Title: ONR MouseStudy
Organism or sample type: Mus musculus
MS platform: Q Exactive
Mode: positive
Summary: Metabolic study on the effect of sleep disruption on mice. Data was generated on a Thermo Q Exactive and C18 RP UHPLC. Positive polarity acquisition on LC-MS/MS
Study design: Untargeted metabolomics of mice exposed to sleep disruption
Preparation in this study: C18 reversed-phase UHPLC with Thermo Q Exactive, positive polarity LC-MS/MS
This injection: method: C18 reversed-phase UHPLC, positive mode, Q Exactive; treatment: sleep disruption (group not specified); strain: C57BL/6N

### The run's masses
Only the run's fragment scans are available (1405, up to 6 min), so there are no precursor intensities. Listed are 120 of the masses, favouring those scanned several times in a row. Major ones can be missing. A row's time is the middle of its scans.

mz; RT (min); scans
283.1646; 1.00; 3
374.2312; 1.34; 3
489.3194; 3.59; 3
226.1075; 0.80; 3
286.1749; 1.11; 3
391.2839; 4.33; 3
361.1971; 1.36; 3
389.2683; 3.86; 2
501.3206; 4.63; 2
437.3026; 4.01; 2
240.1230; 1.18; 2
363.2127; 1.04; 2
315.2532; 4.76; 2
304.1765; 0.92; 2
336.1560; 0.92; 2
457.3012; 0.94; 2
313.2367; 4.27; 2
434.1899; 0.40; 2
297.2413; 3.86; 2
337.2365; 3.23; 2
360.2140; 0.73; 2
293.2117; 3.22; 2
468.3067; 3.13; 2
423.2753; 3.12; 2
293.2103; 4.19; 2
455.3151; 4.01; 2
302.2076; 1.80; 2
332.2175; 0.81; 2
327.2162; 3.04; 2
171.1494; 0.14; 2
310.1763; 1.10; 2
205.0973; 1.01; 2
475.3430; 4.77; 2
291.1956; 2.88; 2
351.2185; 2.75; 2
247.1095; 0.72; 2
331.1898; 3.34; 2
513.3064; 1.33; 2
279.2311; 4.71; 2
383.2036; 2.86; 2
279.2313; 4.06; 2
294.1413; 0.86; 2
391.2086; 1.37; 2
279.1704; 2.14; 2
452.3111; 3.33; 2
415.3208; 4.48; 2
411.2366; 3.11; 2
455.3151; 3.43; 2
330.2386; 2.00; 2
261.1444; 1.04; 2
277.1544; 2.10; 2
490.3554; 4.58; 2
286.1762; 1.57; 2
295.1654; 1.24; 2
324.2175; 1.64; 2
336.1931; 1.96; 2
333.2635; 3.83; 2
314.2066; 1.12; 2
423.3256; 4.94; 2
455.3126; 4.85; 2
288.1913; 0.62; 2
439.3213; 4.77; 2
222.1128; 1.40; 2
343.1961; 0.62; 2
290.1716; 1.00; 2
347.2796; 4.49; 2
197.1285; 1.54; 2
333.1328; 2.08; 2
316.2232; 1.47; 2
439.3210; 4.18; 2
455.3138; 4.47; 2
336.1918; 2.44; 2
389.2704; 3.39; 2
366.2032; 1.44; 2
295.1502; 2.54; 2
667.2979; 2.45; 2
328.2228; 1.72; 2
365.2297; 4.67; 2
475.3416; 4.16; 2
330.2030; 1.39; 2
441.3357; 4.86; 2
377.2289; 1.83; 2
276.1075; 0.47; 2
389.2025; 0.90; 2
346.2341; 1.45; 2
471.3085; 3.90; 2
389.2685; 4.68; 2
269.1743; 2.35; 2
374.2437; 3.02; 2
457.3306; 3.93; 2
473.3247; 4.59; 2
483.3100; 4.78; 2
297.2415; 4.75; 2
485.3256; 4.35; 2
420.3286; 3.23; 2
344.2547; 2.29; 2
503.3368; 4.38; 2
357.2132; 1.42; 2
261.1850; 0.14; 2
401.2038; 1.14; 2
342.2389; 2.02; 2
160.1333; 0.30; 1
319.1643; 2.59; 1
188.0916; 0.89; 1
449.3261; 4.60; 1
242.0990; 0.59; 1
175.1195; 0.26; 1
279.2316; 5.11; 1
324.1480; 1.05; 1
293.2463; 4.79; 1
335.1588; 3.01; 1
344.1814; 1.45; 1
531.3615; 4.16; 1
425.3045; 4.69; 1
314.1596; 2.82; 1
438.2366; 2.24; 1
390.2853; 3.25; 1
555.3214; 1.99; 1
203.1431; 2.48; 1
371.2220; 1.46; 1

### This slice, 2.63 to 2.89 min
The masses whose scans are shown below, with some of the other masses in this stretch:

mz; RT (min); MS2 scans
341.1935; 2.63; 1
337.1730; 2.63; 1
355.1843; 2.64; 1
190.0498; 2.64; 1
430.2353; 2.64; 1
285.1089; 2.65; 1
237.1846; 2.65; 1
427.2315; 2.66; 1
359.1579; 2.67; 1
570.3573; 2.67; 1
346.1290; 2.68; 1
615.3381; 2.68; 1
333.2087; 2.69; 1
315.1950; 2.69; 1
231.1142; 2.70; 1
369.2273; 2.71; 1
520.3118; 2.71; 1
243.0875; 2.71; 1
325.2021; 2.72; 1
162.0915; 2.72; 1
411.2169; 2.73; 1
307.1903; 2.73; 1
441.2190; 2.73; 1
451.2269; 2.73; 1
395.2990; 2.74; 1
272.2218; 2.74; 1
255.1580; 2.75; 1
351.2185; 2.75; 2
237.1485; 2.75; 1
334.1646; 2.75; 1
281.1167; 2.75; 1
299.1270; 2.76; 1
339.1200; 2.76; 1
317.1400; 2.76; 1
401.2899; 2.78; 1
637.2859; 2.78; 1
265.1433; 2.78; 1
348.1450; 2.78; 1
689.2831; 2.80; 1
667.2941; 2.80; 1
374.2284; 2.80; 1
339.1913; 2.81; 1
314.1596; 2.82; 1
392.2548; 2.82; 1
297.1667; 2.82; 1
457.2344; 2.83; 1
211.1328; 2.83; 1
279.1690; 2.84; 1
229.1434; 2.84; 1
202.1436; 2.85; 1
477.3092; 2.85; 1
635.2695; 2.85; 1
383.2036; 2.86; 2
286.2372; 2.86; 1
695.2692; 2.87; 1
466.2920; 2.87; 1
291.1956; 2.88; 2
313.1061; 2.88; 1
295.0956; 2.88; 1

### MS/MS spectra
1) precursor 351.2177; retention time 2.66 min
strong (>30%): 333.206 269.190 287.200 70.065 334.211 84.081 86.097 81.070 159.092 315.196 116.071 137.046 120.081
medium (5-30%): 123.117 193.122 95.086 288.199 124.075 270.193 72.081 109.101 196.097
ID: Formula candidates: C21H27N4O+ 0.73. Top candidate: [M+H]+ of C21H26N4O. If C21H27N4O+: assigned product ions: 333.206 C21H25N4+, 269.190 C19H25O+, 159.092 C10H11N2+, 137.046 C5H5N4O+, 124.075 C7H10NO+, 123.117 C9H15+, 120.081 C8H10N+, 109.101 C8H13+, 95.086 C7H11+, 86.097 C5H12N+, 84.081 C5H10N+, 81.070 C6H9+, 72.081 C4H10N+, 70.065 C4H8N+.

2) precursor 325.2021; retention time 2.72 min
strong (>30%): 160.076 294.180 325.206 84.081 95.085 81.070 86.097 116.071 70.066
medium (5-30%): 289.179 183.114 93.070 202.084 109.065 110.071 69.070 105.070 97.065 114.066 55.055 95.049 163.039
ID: Fragments with one fitting formula: 116.071 C5H10NO2+, 109.065 C7H9O+, 105.070 C8H9+, 95.085 C7H11+, 93.070 C7H9+, 86.097 C5H12N+, 84.081 C5H10N+, 81.070 C6H9+, 70.066 C4H8N+, 69.070 C5H9+, 55.055 C4H7+.

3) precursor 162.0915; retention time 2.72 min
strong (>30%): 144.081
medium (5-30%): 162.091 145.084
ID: C10H12NO+; most likely C10H11NO as [M+H]+. No structure assigned. Class: Indoles and derivatives.
Chance of each structure for C10H11NO [M+H]+: Indole-3-ethanol, OCCc1c[nH]c2ccccc12, p=0.32 | 2-(2H-isoindol-5-yl)ethanol, OCCc1ccc2c[nH]cc2c1, p=0.03 | other, p=0.65
Peak assignments: m/z 162.091 C10H12NO+ (precursor) | m/z 144.081 C10H10N+ (loss of H2O)

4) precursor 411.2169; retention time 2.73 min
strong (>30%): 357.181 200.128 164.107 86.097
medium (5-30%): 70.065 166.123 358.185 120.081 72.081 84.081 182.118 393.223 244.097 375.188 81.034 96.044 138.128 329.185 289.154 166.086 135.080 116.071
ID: Fragments with one fitting formula: 138.128 C9H16N+, 120.081 C8H10N+, 116.071 C5H10NO2+, 86.097 C5H12N+, 84.081 C5H10N+, 81.034 C5H5O+, 72.081 C4H10N+, 70.065 C4H8N+.

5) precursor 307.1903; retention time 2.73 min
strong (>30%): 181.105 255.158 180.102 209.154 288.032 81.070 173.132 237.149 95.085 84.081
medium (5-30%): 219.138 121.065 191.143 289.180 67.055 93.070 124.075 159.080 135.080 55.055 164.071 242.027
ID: Losses from the precursor: H2O to 289.180. Fragments with one fitting formula: 173.132 C13H17+, 95.085 C7H11+, 93.070 C7H9+, 84.081 C5H10N+, 81.070 C6H9+, 67.055 C5H7+, 55.055 C4H7+.

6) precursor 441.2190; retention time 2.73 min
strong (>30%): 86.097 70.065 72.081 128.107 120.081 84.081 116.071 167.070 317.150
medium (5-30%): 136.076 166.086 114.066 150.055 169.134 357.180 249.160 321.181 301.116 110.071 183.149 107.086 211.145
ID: Fragments with one fitting formula: 120.081 C8H10N+, 116.071 C5H10NO2+, 107.086 C8H11+, 86.097 C5H12N+, 84.081 C5H10N+, 72.081 C4H10N+, 70.065 C4H8N+.

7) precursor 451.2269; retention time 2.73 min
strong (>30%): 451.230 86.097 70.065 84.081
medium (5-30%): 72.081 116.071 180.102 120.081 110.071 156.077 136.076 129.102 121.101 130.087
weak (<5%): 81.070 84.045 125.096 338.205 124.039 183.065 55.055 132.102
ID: Fragments with one fitting formula: 130.087 C6H12NO2+, 120.081 C8H10N+, 116.071 C5H10NO2+, 86.097 C5H12N+, 84.081 C5H10N+, 84.045 C4H6NO+, 81.070 C6H9+, 72.081 C4H10N+, 70.065 C4H8N+, 55.055 C4H7+.

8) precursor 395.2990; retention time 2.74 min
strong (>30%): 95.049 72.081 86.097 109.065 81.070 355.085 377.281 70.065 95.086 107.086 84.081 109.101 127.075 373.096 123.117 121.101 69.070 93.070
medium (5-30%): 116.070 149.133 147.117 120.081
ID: Fragments with one fitting formula: 149.133 C11H17+, 147.117 C11H15+, 123.117 C9H15+, 120.081 C8H10N+, 116.070 C5H10NO2+, 109.101 C8H13+, 107.086 C8H11+, 95.086 C7H11+, 93.070 C7H9+, 86.097 C5H12N+, 84.081 C5H10N+, 81.070 C6H9+, 72.081 C4H10N+, 70.065 C4H8N+, 69.070 C5H9+.

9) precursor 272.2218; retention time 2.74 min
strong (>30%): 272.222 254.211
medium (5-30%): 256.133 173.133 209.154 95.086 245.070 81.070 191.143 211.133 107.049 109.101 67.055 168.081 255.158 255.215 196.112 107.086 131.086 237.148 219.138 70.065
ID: C15H30NO3+; most likely C15H29NO3 as [M+H]+. No structure assigned.
Chance of each structure for C15H29NO3 [M+H]+: COC(=O)CCCCCCCC1CCC(O)C(C)N1, p=0.40 | other, p=0.60
Peak assignments: m/z 272.222 C15H30NO3+ (precursor) | m/z 254.211 C15H28NO2+ (loss of H2O) | m/z 209.154 C13H21O2+ | m/z 191.143 C13H19O+ | m/z 173.133 C13H17+ | m/z 131.086 C10H11+ | m/z 109.101 C8H13+ | m/z 107.086 C8H11+ | m/z 107.049 C7H7O+ | m/z 95.086 C7H11+ | m/z 81.070 C6H9+ | m/z 70.065 C4H8N+ | m/z 67.055 C5H7+

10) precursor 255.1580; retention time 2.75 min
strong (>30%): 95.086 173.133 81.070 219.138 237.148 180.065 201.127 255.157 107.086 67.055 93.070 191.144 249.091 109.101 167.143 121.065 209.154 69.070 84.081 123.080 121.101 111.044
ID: Losses from the precursor: H2O to 237.148, 2 H2O to 219.138, 3 H2O to 201.127, C6H10O4 to 109.101. Fragments with one fitting formula: 121.065 C8H9O+, 109.101 C8H13+, 107.086 C8H11+, 95.086 C7H11+, 93.070 C7H9+, 84.081 C5H10N+, 81.070 C6H9+, 69.070 C5H9+, 67.055 C5H7+.

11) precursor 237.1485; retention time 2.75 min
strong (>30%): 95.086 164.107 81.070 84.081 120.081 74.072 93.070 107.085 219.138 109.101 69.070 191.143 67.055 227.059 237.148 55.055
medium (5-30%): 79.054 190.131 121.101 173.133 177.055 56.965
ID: Losses from the precursor: H2O to 219.138, CH2O2 to 191.143, CH2O2 + H2O to 173.133. Fragments with one fitting formula: 173.133 C13H17+, 109.101 C8H13+, 107.085 C8H11+, 95.086 C7H11+, 93.070 C7H9+, 84.081 C5H10N+, 81.070 C6H9+, 79.054 C6H7+, 74.072 C2H8N3+, 69.070 C5H9+, 67.055 C5H7+, 55.055 C4H7+.

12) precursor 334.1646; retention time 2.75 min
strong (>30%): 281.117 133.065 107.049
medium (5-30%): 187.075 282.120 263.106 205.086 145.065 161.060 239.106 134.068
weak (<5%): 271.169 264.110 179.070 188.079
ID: C18H24NO5+; most likely C18H20O5 as [M+NH4]+. No structure assigned.
Peak assignments: m/z 281.117 C18H17O3+ (loss of 2 H2O + NH3) | m/z 263.106 C18H15O2+ | m/z 239.106 C16H15O2+ | m/z 205.086 C12H13O3+ | m/z 187.075 C12H11O2+ | m/z 161.060 C10H9O2+ | m/z 145.065 C10H9O+ | m/z 133.065 C9H9O+ | m/z 107.049 C7H7O+

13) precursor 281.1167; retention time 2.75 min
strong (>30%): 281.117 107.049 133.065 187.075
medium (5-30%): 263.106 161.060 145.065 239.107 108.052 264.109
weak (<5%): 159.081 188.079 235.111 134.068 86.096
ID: Elutes with scan 12, and together they fit one molecule, C18H20O5, as [M+NH4]+ there and [M+H-2H2O]+ here. That would make the ion C18H17O3+.
Peak assignments: m/z 281.117 C18H17O3+ (precursor) | m/z 263.106 C18H15O2+ (loss of H2O) | m/z 239.107 C16H15O2+ (loss of C2H2O) | m/z 187.075 C12H11O2+ (loss of C6H6O) | m/z 161.060 C10H9O2+ | m/z 159.081 C11H11O+ | m/z 145.065 C10H9O+ | m/z 133.065 C9H9O+ | m/z 107.049 C7H7O+

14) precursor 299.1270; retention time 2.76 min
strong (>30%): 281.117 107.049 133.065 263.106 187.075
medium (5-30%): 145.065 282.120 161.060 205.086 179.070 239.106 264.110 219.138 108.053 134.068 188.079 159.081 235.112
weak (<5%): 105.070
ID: Appears at about the same time as scan 12, and the two masses fit one molecule, C18H20O5, as [M+NH4]+ there and [M+H-H2O]+ here. From this scan alone: Tentative: Enterolactone (C18H18O4, [M+H]+), O=C1OCC(Cc2cccc(O)c2)C1Cc1cccc(O)c1, or a close isomer.
Peak assignments: m/z 281.117 C18H17O3+ (loss of H2O) | m/z 263.106 C18H15O2+ (loss of 2 H2O) | m/z 239.106 C16H15O2+ (loss of C2H4O2) | m/z 235.112 C17H15O+ (loss of CH2O2 + H2O) | m/z 205.086 C12H13O3+ (loss of C6H6O) | m/z 187.075 C12H11O2+ | m/z 179.070 C10H11O3+ | m/z 161.060 C10H9O2+ | m/z 159.081 C11H11O+ | m/z 145.065 C10H9O+ | m/z 133.065 C9H9O+ | m/z 107.049 C7H7O+

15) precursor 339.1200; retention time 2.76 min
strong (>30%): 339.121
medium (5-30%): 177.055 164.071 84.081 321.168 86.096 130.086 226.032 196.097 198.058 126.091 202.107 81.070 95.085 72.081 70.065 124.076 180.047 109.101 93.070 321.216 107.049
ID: Elutes with scan 12, and together they fit one molecule, C18H20O5, as [M+NH4]+ there and [M+Na]+ here. Going by this scan only: Fragments with one fitting formula: 109.101 C8H13+, 95.085 C7H11+, 93.070 C7H9+, 86.096 C5H12N+, 84.081 C5H10N+, 81.070 C6H9+, 72.081 C4H10N+, 70.065 C4H8N+.

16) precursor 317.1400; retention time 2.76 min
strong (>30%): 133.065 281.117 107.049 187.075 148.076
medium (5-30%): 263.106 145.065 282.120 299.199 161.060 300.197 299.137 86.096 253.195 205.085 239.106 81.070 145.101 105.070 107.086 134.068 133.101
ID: Comes out with scan 12, and the two masses fit one molecule, C18H20O5, as [M+NH4]+ there and [M+H]+ here. Going by this scan only: Fragments with one fitting formula: 145.101 C11H13+, 107.086 C8H11+, 105.070 C8H9+, 86.096 C5H12N+, 81.070 C6H9+.

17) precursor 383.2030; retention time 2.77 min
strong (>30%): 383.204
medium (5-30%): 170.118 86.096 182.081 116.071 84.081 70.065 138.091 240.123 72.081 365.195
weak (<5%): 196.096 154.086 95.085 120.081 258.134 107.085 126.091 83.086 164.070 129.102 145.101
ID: Fragments with one fitting formula: 145.101 C11H13+, 120.081 C8H10N+, 116.071 C5H10NO2+, 107.085 C8H11+, 95.085 C7H11+, 86.096 C5H12N+, 84.081 C5H10N+, 83.086 C6H11+, 72.081 C4H10N+, 70.065 C4H8N+. Formula candidates: C15H31N2O9+ 0.45.

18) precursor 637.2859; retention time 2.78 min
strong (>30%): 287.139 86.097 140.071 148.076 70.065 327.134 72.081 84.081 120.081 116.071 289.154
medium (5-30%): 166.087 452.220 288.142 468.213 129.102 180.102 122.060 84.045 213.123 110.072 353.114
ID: C33H41N4O9+; most likely C33H40N4O9 as [M+H]+. No structure assigned.
Peak assignments: m/z 468.213 C25H30N3O6+ | m/z 353.114 C19H17N2O5+ | m/z 327.134 C18H19N2O4+ | m/z 289.154 C16H21N2O3+ | m/z 287.139 C16H19N2O3+ | m/z 213.123 C10H17N2O3+ | m/z 180.102 C10H14NO2+ | m/z 166.087 C9H12NO2+ | m/z 148.076 C9H10NO+ | m/z 140.071 C7H10NO2+ | m/z 129.102 C6H13N2O+ | m/z 122.060 C7H8NO+ | m/z 120.081 C8H10N+ | m/z 116.071 C5H10NO2+ | m/z 110.072 C5H8N3+ | m/z 86.097 C5H12N+ | m/z 84.081 C5H10N+ | m/z 84.045 C4H6NO+ | m/z 72.081 C4H10N+ | m/z 70.065 C4H8N+

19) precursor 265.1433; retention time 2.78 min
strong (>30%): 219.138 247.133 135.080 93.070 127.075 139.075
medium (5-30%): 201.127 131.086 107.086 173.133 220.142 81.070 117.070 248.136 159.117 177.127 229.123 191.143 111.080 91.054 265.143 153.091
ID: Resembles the [M+H]+ spectrum of a known compound (CC(C(=O)O)=C1CCC2(C)CCC(O)C(C)C2C1=O, m/z 267.1591); the precursor differs by -H2. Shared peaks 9, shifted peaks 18. Formula C15H20O4, [M+H]+. Treat the relationship as a lead only.
Peak assignments: m/z 265.143 C15H21O4+ (precursor) | m/z 247.133 C15H19O3+ (loss of H2O) | m/z 229.123 C15H17O2+ (loss of 2 H2O) | m/z 219.138 C14H19O2+ (loss of CH2O2) | m/z 201.127 C14H17O+ (loss of CH2O2 + H2O) | m/z 191.143 C13H19O+ (loss of C2H2O3) | m/z 173.133 C13H17+ (loss of C2H4O4) | m/z 159.117 C12H15+ | m/z 135.080 C9H11O+ | m/z 131.086 C10H11+ | m/z 117.070 C9H9+ | m/z 111.080 C7H11O+ | m/z 107.086 C8H11+ | m/z 93.070 C7H9+ | m/z 91.054 C7H7+ | m/z 81.070 C6H9+

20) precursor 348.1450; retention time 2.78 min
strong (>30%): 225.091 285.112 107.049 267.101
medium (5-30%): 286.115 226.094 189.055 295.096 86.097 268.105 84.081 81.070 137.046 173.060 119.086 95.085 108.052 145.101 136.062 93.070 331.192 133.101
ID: C18H22NO6+; most likely C18H18O6 as [M+NH4]+. No structure assigned.
Peak assignments: m/z 295.096 C18H15O4+ (loss of 2 H2O + NH3) | m/z 285.112 C17H17O4+ (loss of CH5NO2) | m/z 267.101 C17H15O3+ | m/z 225.091 C15H13O2+ | m/z 189.055 C11H9O3+ | m/z 173.060 C11H9O2+ | m/z 145.101 C11H13+ | m/z 119.086 C9H11+ | m/z 107.049 C7H7O+ | m/z 95.085 C7H11+ | m/z 93.070 C7H9+ | m/z 81.070 C6H9+

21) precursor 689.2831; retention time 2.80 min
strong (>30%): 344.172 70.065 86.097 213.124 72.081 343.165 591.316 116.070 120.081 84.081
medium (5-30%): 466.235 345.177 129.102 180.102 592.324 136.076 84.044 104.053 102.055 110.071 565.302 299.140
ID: Fragments with one fitting formula: 136.076 C8H10NO+, 120.081 C8H10N+, 116.070 C5H10NO2+, 102.055 C4H8NO2+, 86.097 C5H12N+, 84.081 C5H10N+, 84.044 C4H6NO+, 72.081 C4H10N+, 70.065 C4H8N+.

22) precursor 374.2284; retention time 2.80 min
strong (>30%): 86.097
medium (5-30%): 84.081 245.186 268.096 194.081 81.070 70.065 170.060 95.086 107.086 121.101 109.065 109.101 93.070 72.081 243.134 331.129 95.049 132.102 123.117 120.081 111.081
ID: [M+H]+ of C17H31N3O6; a weak lead is CC(C)CC(NC(=O)C(CC(C)C)NC(=O)CCC(N)C(=O)O)C(=O)O or something close to it. A better scan would help confirm this.
Chance of each structure for C17H31N3O6 [M+H]+: CC(C)CC(NC(=O)C(CC(C)C)NC(=O)CCC(N)C(=O)O)C(=O)O, p=0.33 | CCCCC(NC(=O)C(CC(C)C)NC(=O)CCC(N)C(=O)O)C(=O)O, p=0.03 | other, p=0.64
Peak assignments: m/z 245.186 C12H25N2O3+ | m/z 243.134 C11H19N2O4+ | m/z 194.081 C10H12NO3+ | m/z 170.060 C11H8NO+ | m/z 132.102 C6H14NO2+ | m/z 123.117 C9H15+ | m/z 120.081 C8H10N+ | m/z 111.081 C7H11O+ | m/z 109.101 C8H13+ | m/z 109.065 C7H9O+ | m/z 107.086 C8H11+ | m/z 95.086 C7H11+ | m/z 95.049 C6H7O+ | m/z 93.070 C7H9+ | m/z 86.097 C5H12N+ | m/z 84.081 C5H10N+ | m/z 81.070 C6H9+ | m/z 72.081 C4H10N+ | m/z 70.065 C4H8N+

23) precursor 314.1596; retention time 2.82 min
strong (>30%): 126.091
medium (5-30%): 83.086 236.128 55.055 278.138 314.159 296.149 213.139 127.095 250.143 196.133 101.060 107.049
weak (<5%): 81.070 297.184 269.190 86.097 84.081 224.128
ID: Best formula C15H23NO6 as [M+H]+; not identified further.
Peak assignments: m/z 314.159 C15H24NO6+ (precursor) | m/z 296.149 C15H22NO5+ (loss of H2O) | m/z 278.138 C15H20NO4+ (loss of 2 H2O) | m/z 250.143 C14H20NO3+ (loss of CH2O2 + H2O) | m/z 236.128 C13H18NO3+ (loss of C2H6O3) | m/z 196.133 C11H18NO2+ | m/z 126.091 C7H12NO+ | m/z 107.049 C7H7O+ | m/z 101.060 C5H9O2+ | m/z 83.086 C6H11+ | m/z 81.070 C6H9+ | m/z 55.055 C4H7+

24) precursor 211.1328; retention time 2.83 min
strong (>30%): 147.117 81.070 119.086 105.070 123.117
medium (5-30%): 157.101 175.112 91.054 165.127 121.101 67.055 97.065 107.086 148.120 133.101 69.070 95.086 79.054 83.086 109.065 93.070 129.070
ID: Composition C12H19O3+; not identified further.
Peak assignments: m/z 175.112 C12H15O+ (loss of 2 H2O) | m/z 165.127 C11H17O+ (loss of CH2O2) | m/z 157.101 C12H13+ (loss of 3 H2O) | m/z 147.117 C11H15+ (loss of CH2O2 + H2O) | m/z 129.070 C10H9+ | m/z 123.117 C9H15+ (loss of C3H4O3) | m/z 119.086 C9H11+ (loss of C3H8O3) | m/z 109.065 C7H9O+ | m/z 107.086 C8H11+ | m/z 105.070 C8H9+ | m/z 97.065 C6H9O+ | m/z 95.086 C7H11+ | m/z 93.070 C7H9+ | m/z 91.054 C7H7+ | m/z 83.086 C6H11+ | m/z 81.070 C6H9+ | m/z 79.054 C6H7+ | m/z 69.070 C5H9+ | m/z 67.055 C5H7+

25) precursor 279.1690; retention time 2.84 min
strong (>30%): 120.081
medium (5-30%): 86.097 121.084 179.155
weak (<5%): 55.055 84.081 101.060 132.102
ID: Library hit: H-Phe-Leu-OH; C15H22N2O3; [M+H]+; CC(C)CC(NC(=O)C(N)Cc1ccccc1)C(=O)O. Could also be Phenylalanylisoleucine (CCC(C)C(NC(=O)C(N)Cc1ccccc1)C(=O)O).
Peak assignments: m/z 132.102 C6H14NO2+ | m/z 120.081 C8H10N+ | m/z 86.097 C5H12N+ | m/z 84.081 C5H10N+

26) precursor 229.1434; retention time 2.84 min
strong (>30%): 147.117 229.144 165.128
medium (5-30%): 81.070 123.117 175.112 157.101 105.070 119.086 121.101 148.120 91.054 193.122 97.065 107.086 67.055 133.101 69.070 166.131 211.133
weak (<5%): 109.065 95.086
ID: Probably FA 12:2;O2, C12H20O4, as [M+H]+.
Peak assignments: m/z 229.144 C12H21O4+ (precursor) | m/z 211.133 C12H19O3+ (loss of H2O) | m/z 193.122 C12H17O2+ (loss of 2 H2O) | m/z 175.112 C12H15O+ (loss of 3 H2O) | m/z 165.128 C11H17O+ (loss of CH2O2 + H2O) | m/z 157.101 C12H13+ | m/z 147.117 C11H15+ | m/z 123.117 C9H15+ | m/z 119.086 C9H11+ | m/z 109.065 C7H9O+ | m/z 107.086 C8H11+ | m/z 105.070 C8H9+ | m/z 97.065 C6H9O+ | m/z 95.086 C7H11+ | m/z 91.054 C7H7+ | m/z 81.070 C6H9+ | m/z 69.070 C5H9+ | m/z 67.055 C5H7+

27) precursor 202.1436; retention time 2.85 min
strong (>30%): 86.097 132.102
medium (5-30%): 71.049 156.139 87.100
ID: C10H20NO3+; most likely C10H19NO3 as [M+H]+. No structure assigned.
Peak assignments: m/z 156.139 C9H18NO+ (loss of CH2O2) | m/z 132.102 C6H14NO2+ (loss of C4H6O) | m/z 86.097 C5H12N+ | m/z 71.049 C4H7O+

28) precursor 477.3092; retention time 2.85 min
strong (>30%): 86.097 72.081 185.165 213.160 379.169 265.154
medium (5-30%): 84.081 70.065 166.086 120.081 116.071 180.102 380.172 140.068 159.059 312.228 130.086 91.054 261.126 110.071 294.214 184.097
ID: C25H41N4O5+; most likely C25H40N4O5 as [M+H]+. No structure assigned.
Chance of each structure for C25H40N4O5 [M+H]+: CCC(C)C(N)C(=O)NC(C(=O)NC(C(=O)NC(Cc1ccccc1)C(=O)O)C(C)C)C(C)C (in silico), p=0.19 | CC(C)CC(N)C(=O)NC(C(=O)NC(C(=O)NC(Cc1ccccc1)C(=O)O)C(C)C)C(C)C (in silico), p=0.03 | other, p=0.78
Peak assignments: m/z 312.228 C16H30N3O3+ | m/z 265.154 C14H21N2O3+ | m/z 213.160 C11H21N2O2+ | m/z 185.165 C10H21N2O+ | m/z 184.097 C9H14NO3+ | m/z 180.102 C10H14NO2+ | m/z 166.086 C9H12NO2+ | m/z 140.068 C5H8N4O+• | m/z 130.086 C6H12NO2+ | m/z 120.081 C8H10N+ | m/z 116.071 C5H10NO2+ | m/z 110.071 C5H8N3+ | m/z 91.054 C7H7+ | m/z 86.097 C5H12N+ | m/z 84.081 C5H10N+ | m/z 72.081 C4H10N+ | m/z 70.065 C4H8N+

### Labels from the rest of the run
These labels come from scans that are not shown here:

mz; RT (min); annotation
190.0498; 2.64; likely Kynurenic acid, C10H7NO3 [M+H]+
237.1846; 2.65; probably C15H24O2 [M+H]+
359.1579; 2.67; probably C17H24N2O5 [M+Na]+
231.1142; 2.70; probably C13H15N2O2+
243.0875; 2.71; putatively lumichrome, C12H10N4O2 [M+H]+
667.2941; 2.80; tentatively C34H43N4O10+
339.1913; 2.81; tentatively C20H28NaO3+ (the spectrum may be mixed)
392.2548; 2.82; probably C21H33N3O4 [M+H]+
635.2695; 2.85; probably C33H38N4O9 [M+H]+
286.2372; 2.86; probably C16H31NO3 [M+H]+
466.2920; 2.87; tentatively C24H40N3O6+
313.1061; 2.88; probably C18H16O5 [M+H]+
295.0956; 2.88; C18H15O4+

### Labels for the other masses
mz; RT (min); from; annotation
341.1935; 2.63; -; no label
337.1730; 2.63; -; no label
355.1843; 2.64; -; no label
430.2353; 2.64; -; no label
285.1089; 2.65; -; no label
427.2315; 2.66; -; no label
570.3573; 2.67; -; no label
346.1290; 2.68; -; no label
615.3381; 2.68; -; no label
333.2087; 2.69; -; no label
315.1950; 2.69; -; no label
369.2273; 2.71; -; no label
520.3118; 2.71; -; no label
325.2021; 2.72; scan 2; no label
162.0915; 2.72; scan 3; probably C10H11NO [M+H]+
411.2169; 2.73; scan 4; no label
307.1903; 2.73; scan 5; no label
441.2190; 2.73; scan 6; no label
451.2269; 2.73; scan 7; no label
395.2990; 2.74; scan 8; no label
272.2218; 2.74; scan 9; probably C15H29NO3 [M+H]+
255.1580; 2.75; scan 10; no label
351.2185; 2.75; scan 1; no label
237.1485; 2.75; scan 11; no label
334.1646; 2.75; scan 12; probably C18H20O5 [M+NH4]+
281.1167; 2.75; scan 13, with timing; probably [M+H-H2O]+ of the molecule that gives 299.1270 (tentatively Enterolactone or an isomer)
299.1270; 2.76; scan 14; tentatively Enterolactone or an isomer, C18H18O4 [M+H]+
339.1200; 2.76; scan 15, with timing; probably [M+Na]+ of the molecule that gives 334.1646 (C18H20O5)
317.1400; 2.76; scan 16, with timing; probably [M+H]+ of the molecule that gives 334.1646 (C18H20O5)
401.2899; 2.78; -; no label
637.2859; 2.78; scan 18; probably C33H40N4O9 [M+H]+
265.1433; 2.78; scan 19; probably C15H20O4 [M+H]+
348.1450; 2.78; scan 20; probably C18H18O6 [M+NH4]+
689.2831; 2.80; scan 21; no label
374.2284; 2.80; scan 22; tentatively CC(C)CC(NC(=O)C(CC(C)C)NC(=O)CCC(N)C(=O)O)C(=O)O or an isomer, C17H31N3O6 [M+H]+
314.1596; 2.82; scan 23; probably C15H23NO6 [M+H]+
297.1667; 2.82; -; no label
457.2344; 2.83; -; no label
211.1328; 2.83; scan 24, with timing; probably [M+H-H2O]+ of the molecule that gives 229.1434 (likely FA 12:2;O2)
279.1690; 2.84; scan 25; putatively H-Phe-Leu-OH or an isomer, C15H22N2O3 [M+H]+
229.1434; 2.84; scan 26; likely FA 12:2;O2, C12H20O4 [M+H]+
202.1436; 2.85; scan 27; probably C10H19NO3 [M+H]+
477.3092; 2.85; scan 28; probably C25H40N4O5 [M+H]+
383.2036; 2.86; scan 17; no label
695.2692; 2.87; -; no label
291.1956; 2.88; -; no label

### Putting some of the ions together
- At 2.75 min, 3 masses probably come from one molecule, C18H20O5: 334.1646 [M+NH4]+, 317.1400 [M+H]+ and 339.1200 [M+Na]+.
- At 2.76 min, 2 masses probably come from one molecule, tentatively Enterolactone or an isomer (C18H18O4): 299.1270 [M+H]+ and 281.1167 [M+H-H2O]+.
- At 2.84 min, 2 masses probably come from one molecule, likely FA 12:2;O2 (C12H20O4): 229.1434 [M+H]+ and 211.1328 [M+H-H2O]+.